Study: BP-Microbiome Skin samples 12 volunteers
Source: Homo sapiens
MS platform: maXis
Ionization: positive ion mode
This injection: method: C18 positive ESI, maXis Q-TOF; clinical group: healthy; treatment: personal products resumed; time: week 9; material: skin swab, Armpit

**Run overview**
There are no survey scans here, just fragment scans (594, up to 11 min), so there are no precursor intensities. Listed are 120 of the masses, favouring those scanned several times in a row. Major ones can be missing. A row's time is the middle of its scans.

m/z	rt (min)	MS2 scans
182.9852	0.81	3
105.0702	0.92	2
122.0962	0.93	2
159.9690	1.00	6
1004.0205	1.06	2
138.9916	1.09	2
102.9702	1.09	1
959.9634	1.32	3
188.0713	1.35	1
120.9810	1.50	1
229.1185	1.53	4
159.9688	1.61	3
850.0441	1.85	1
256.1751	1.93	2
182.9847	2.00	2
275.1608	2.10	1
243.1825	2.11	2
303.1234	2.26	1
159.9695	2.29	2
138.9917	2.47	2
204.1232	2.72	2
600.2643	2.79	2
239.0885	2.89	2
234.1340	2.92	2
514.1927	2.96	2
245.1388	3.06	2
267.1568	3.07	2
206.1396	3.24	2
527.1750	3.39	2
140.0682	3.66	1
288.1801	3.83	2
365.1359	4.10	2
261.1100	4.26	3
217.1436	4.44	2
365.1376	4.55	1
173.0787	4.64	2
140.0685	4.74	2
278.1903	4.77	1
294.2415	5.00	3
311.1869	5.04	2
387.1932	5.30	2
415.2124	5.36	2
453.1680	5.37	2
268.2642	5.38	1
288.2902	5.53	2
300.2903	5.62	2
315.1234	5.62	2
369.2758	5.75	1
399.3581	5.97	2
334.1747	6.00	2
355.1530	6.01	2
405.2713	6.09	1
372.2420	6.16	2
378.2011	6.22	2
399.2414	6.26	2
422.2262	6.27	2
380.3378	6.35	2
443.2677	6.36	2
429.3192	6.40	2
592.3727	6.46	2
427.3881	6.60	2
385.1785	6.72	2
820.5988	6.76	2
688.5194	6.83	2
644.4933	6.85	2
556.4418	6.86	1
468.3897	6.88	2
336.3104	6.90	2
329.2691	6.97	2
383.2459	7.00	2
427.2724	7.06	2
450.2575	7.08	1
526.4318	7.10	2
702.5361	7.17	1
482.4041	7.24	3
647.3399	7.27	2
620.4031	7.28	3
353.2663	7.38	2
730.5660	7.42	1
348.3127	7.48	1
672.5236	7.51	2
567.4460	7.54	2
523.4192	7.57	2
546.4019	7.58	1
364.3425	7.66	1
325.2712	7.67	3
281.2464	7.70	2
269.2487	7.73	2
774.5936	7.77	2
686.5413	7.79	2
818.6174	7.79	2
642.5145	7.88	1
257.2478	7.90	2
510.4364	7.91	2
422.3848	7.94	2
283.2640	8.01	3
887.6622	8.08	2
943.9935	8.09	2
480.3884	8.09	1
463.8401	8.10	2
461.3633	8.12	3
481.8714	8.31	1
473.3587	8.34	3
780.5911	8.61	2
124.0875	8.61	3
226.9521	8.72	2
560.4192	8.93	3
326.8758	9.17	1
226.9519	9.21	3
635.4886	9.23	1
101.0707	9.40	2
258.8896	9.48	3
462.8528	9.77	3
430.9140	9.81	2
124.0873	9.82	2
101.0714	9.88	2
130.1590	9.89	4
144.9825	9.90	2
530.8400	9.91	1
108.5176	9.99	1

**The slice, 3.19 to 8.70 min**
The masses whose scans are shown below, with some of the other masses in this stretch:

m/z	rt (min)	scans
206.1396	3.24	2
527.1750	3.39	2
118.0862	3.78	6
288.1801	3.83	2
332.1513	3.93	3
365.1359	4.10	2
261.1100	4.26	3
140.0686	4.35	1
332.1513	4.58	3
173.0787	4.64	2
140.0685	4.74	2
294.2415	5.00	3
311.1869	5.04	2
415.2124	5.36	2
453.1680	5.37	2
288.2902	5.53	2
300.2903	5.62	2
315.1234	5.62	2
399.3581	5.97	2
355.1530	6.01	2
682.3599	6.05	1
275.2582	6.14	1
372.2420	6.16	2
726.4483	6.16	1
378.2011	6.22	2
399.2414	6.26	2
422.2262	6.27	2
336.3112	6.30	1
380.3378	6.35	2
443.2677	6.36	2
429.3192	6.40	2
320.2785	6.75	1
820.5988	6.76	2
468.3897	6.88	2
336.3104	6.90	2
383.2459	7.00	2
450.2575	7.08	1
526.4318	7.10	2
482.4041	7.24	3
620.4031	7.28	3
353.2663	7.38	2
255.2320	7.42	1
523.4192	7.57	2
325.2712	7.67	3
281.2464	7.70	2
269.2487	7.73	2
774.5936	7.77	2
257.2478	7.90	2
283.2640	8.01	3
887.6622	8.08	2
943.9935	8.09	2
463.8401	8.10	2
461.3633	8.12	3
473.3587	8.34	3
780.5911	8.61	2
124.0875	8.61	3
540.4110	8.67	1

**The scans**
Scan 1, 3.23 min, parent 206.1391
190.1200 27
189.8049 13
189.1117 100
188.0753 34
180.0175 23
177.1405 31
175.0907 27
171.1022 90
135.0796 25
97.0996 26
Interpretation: Ion formula C9H20NO4+; adduct and structure open.
Assigned peaks: m/z 97.0996 C7H13+ loss of C2H7NO4; m/z 135.0796 C9H11O+; m/z 171.1022 C9H15O3+ loss of H2O + NH3; m/z 189.1117 C9H17O4+ loss of NH3
Structure candidates for C9H16O4 [M+NH4]+, most likely first: 47% Azelaic acid, O=C(O)CCCCCCCC(=O)O; 53% not listed

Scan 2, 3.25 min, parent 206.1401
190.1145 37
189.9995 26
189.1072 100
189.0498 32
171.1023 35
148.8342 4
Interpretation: Ion formula probably C9H20NO4+. A better scan would help confirm this. Much of the strong signal is not assigned to this ion.

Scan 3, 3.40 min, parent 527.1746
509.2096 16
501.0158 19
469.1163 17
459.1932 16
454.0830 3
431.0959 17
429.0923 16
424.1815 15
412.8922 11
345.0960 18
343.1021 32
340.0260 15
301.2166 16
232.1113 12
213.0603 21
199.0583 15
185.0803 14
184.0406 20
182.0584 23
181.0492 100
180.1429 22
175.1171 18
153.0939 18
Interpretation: C24H31O13+; most likely C24H30O13 as [M+H]+. No structure assigned. A better scan would help confirm this.
Assigned peaks: m/z 181.0492 C9H9O4+; m/z 185.0803 C9H13O4+; m/z 199.0583 C9H11O5+; m/z 213.0603 C6H13O8+; m/z 343.1021 C15H19O9+ loss of C9H12O4; m/z 345.0960 C18H17O7+ loss of C6H14O6; m/z 431.0959 C21H19O10+
Structure candidates for C24H30O13 [M+H]+, most likely first: 16% COc1cc(C(=O)OCC2OC(Oc3cc(OC)c(OC)c(OC)c3)C(O)C(O)C2O)cc(OC)c1O; 3% COc1cc(OC)c(OC2OC(COC(=O)c3cc(OC)c(O)c(OC)c3)C(O)C(O)C2O)c(OC)c1 (in silico); 81% not listed

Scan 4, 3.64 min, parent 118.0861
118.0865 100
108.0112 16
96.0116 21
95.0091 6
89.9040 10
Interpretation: Ion formula probably C5H12NO2+.

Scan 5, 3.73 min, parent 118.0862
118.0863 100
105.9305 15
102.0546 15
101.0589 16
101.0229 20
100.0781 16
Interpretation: Ion formula C5H12NO2+; adduct and structure open.

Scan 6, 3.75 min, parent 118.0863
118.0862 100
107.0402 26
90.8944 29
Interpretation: Ion formula C5H12NO2+; adduct and structure open. A better scan would help confirm this.

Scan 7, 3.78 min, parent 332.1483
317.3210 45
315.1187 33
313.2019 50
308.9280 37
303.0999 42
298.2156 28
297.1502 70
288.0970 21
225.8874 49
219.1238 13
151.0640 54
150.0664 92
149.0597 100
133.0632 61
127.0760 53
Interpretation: Ion formula probably C18H22NO5+. A better scan would help confirm this.
Assigned peaks: m/z 127.0760 C7H11O2+; m/z 133.0632 C9H9O+ loss of C9H13NO4; m/z 149.0597 C9H9O2+ loss of C9H13NO3
Structure candidates for C18H18O5 [M+NH4]+, most likely first: 22% Diethylene glycol dibenzoate, O=C(OCCOCCOC(=O)c1ccccc1)c1ccccc1; 78% not listed

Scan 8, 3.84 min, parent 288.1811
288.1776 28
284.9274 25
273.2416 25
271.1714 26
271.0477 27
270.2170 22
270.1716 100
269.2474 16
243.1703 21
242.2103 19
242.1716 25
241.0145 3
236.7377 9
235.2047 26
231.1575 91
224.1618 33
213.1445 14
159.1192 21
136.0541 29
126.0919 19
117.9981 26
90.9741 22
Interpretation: Ion formula probably C14H26NO5+. Much of the strong signal is not assigned to this ion.

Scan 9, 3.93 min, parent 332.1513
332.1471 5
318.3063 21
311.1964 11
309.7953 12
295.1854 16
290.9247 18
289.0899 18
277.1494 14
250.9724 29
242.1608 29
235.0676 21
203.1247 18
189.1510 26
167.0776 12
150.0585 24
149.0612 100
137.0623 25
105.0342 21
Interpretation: Ion formula probably C18H22NO5+. A better scan would help confirm this. Much of the strong signal is not assigned to this ion.

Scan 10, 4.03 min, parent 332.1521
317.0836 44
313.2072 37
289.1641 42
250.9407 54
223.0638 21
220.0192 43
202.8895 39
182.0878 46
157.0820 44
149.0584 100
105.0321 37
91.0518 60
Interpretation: Ion formula probably C18H22NO5+. A better scan would help confirm this. Much of the strong signal is not assigned to this ion.

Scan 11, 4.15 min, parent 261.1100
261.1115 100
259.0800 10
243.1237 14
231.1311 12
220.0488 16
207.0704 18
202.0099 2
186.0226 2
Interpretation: Ion formula probably C13H18NaO4+. A better scan would help confirm this.

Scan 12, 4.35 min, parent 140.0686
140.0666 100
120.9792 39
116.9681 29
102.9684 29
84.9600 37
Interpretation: Ion formula C5H11NNaO2+; adduct and structure open. This ion alone may not settle the call.

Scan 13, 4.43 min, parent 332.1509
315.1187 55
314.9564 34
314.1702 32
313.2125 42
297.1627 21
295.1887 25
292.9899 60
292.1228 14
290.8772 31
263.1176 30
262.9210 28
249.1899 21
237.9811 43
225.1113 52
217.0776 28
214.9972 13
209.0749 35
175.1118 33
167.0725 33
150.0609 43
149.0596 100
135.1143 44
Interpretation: Ion formula probably C18H22NO5+. A better scan would help confirm this. Much of the strong signal is not assigned to this ion.

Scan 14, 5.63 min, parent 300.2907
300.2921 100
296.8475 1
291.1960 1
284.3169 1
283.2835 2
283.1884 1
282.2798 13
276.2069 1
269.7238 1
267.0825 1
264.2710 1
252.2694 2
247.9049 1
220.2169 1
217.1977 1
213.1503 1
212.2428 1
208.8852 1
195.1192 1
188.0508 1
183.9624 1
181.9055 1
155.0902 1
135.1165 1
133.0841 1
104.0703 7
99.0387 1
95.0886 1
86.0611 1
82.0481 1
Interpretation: Ion formula C18H38NO2+; adduct and structure open.
Assigned peaks: m/z 86.0611 C4H8NO+; m/z 104.0703 C4H10NO2+ loss of C14H28; m/z 135.1165 C10H15+; m/z 252.2694 C17H34N+ loss of CH4O2; m/z 282.2798 C18H36NO+ loss of H2O; m/z 300.2921 C18H38NO2+ (precursor)

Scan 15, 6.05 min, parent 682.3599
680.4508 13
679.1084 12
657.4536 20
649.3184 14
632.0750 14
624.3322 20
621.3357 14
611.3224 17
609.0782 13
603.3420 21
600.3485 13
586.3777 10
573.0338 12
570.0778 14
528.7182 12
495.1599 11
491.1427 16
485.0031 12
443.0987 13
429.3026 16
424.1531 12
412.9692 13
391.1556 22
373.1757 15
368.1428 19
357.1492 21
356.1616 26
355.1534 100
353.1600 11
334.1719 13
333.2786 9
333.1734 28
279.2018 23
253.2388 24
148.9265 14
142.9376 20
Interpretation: Tentative formulas, best first: C38H52NO10+, score 0.10.

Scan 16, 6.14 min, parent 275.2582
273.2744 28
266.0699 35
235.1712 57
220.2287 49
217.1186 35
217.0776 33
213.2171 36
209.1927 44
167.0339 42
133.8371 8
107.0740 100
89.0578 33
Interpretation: Ion formula probably C16H35O3+. This ion alone may not settle the call. Much of the strong signal is not assigned to this ion.

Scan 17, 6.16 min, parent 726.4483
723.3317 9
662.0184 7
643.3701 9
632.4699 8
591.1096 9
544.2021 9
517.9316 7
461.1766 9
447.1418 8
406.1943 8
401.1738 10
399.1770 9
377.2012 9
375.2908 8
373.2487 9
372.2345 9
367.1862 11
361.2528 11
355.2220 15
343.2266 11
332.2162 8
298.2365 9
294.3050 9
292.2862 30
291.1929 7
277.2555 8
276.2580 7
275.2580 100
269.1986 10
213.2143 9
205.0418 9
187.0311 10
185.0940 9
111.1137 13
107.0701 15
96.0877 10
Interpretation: [2M+NH4]+ of C16H34O6S; a weak lead is 2-(2-dodecoxyethoxy)ethyl hydrogen sulfate, CCCCCCCCCCCCOCCOCCOS(=O)(=O)O or something close to it. Class: Organic sulfuric acids and derivatives. This ion alone may not settle the call.
Assigned peaks: m/z 107.0701 C4H11O3+; m/z 275.2580 C16H35O3+; m/z 291.1929 C18H27O3+; m/z 298.2365 C17H32NO3+; m/z 343.2266 C22H31O3+; m/z 406.1943 C14H32NO12+

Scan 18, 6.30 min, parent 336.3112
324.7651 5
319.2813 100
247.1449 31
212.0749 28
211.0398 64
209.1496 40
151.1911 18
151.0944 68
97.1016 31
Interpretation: Ion formula probably C18H42NO4+. This ion alone may not settle the call. Much of the strong signal is not assigned to this ion.

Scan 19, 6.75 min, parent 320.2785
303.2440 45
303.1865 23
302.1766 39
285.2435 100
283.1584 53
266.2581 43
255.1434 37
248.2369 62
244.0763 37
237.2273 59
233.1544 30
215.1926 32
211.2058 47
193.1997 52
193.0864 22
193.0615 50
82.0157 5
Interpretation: Ion formula probably C17H38NO4+. Much of the strong signal is not assigned to this ion.

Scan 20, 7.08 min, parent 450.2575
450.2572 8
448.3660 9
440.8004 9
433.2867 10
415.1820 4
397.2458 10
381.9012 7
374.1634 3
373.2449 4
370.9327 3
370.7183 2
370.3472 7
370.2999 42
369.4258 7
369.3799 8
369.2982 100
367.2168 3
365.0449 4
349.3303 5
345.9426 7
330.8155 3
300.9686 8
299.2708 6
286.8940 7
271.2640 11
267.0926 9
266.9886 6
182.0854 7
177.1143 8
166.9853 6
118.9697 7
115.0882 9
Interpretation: [M+Na]+ of C20H42O7S; a weak lead is 2-[2-(2-tetradecoxyethoxy)ethoxy]ethyl hydrogen sulfate, CCCCCCCCCCCCCCOCCOCCOCCOS(=O)(=O)O or something close to it. The selected precursor is its M+1 isotope peak.

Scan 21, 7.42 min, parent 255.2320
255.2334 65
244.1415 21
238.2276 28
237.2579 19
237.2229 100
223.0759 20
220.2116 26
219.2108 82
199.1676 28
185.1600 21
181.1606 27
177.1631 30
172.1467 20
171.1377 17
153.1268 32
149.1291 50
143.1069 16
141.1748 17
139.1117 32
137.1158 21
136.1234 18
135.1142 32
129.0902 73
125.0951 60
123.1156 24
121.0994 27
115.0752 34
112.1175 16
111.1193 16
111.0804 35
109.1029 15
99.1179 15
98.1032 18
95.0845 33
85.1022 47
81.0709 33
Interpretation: Ion formula C16H31O2+; adduct and structure open.
Assigned peaks: m/z 81.0709 C6H9+ loss of C10H22O2; m/z 85.1022 C6H13+ loss of C10H18O2; m/z 95.0845 C7H11+ loss of C9H20O2; m/z 99.1179 C7H15+ loss of C9H16O2; m/z 111.0804 C7H11O+ loss of C9H20O; m/z 115.0752 C6H11O2+ loss of C10H20; m/z 123.1156 C9H15+ loss of C7H16O2; m/z 125.0951 C8H13O+ loss of C8H18O; m/z 129.0902 C7H13O2+ loss of C9H18; m/z 139.1117 C9H15O+ loss of C7H16O; m/z 143.1069 C8H15O2+ loss of C8H16; m/z 153.1268 C10H17O+ loss of C6H14O; m/z 171.1377 C10H19O2+ loss of C6H12; m/z 177.1631 C13H21+; m/z 199.1676 C12H23O2+ loss of C4H8; m/z 219.2108 C16H27+ loss of 2 H2O; m/z 237.2229 C16H29O+ loss of H2O; m/z 255.2334 C16H31O2+ (precursor)

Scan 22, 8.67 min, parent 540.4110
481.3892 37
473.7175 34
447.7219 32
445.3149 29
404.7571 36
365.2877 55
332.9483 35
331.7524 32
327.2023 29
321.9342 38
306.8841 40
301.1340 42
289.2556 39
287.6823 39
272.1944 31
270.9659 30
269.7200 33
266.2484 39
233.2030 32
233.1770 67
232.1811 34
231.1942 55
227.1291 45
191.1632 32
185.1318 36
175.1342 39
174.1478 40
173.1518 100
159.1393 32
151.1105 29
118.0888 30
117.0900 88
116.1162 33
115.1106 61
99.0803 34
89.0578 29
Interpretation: Ion formula probably C27H58NO9+. The call may need more than this one scan.
Assigned peaks: m/z 99.0803 C6H11O+; m/z 115.1106 C7H15O+; m/z 117.0900 C6H13O2+; m/z 151.1105 C10H15O+; m/z 173.1518 C10H21O2+; m/z 174.1478 C9H20NO2+; m/z 175.1342 C9H19O3+; m/z 185.1318 C14H17+; m/z 191.1632 C10H23O3+; m/z 227.1291 C12H19O4+; m/z 231.1942 C13H27O3+; m/z 266.2484 C17H32NO+; m/z 327.2023 C14H31O8+; m/z 365.2877 C19H41O6+ loss of C8H17NO3; m/z 445.3149 C24H45O7+

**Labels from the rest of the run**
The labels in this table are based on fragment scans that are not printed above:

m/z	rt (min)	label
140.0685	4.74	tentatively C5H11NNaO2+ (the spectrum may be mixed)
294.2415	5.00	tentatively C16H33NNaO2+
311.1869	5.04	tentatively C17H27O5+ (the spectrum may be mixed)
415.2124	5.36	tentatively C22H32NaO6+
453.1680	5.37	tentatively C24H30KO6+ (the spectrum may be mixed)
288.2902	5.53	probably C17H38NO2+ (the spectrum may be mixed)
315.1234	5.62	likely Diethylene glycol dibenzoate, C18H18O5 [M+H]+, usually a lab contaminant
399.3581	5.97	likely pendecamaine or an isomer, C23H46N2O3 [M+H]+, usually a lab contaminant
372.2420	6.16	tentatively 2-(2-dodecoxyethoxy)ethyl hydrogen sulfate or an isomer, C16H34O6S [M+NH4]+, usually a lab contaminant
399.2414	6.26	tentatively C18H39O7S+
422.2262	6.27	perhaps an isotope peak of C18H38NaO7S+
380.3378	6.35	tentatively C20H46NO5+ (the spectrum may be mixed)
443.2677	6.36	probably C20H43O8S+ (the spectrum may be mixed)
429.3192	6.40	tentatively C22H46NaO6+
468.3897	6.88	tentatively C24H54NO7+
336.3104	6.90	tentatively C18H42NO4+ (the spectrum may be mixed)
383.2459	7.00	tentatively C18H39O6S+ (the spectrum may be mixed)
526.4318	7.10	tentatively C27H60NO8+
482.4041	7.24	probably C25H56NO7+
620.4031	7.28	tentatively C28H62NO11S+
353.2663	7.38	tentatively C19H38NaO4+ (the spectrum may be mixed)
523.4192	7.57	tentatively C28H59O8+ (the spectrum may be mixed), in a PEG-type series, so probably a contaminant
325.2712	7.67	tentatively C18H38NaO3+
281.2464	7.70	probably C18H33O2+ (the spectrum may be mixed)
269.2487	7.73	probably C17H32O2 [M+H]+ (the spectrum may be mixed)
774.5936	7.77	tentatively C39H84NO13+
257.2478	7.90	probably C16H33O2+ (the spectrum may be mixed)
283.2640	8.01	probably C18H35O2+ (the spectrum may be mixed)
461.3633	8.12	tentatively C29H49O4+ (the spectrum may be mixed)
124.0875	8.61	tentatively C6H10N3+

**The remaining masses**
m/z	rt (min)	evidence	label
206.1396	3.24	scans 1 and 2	C9H20NO4+
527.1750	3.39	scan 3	probably C24H30O13 [M+H]+
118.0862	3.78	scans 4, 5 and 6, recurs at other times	tentatively C5H12NO2+ (perhaps background, or a peak's tail)
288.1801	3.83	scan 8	tentatively C14H26NO5+ (the spectrum may be mixed)
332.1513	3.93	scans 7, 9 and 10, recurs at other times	tentatively C18H22NO5+ (perhaps background, or a peak's tail)
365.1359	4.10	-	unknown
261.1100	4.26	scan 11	tentatively C13H18NaO4+
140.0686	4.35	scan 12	probably C5H11NNaO2+
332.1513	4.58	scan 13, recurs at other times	tentatively C18H22NO5+ (the spectrum may be mixed) (perhaps background, or a peak's tail)
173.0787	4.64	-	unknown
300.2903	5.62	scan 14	C18H38NO2+
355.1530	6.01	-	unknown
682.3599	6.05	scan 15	unknown
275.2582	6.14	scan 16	tentatively C16H35O3+ (the spectrum may be mixed)
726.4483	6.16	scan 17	tentatively 2-(2-dodecoxyethoxy)ethyl hydrogen sulfate or an isomer, C16H34O6S [2M+NH4]+, usually a lab contaminant
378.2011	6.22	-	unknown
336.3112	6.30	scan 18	tentatively C18H42NO4+ (the spectrum may be mixed)
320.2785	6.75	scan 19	tentatively C17H38NO4+ (the spectrum may be mixed)
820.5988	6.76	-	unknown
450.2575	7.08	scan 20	perhaps an isotope peak of C20H42NaO7S+
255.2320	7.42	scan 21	C16H31O2+
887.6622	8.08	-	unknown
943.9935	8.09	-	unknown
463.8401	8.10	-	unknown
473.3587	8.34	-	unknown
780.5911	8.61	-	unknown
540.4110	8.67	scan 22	tentatively C27H58NO9+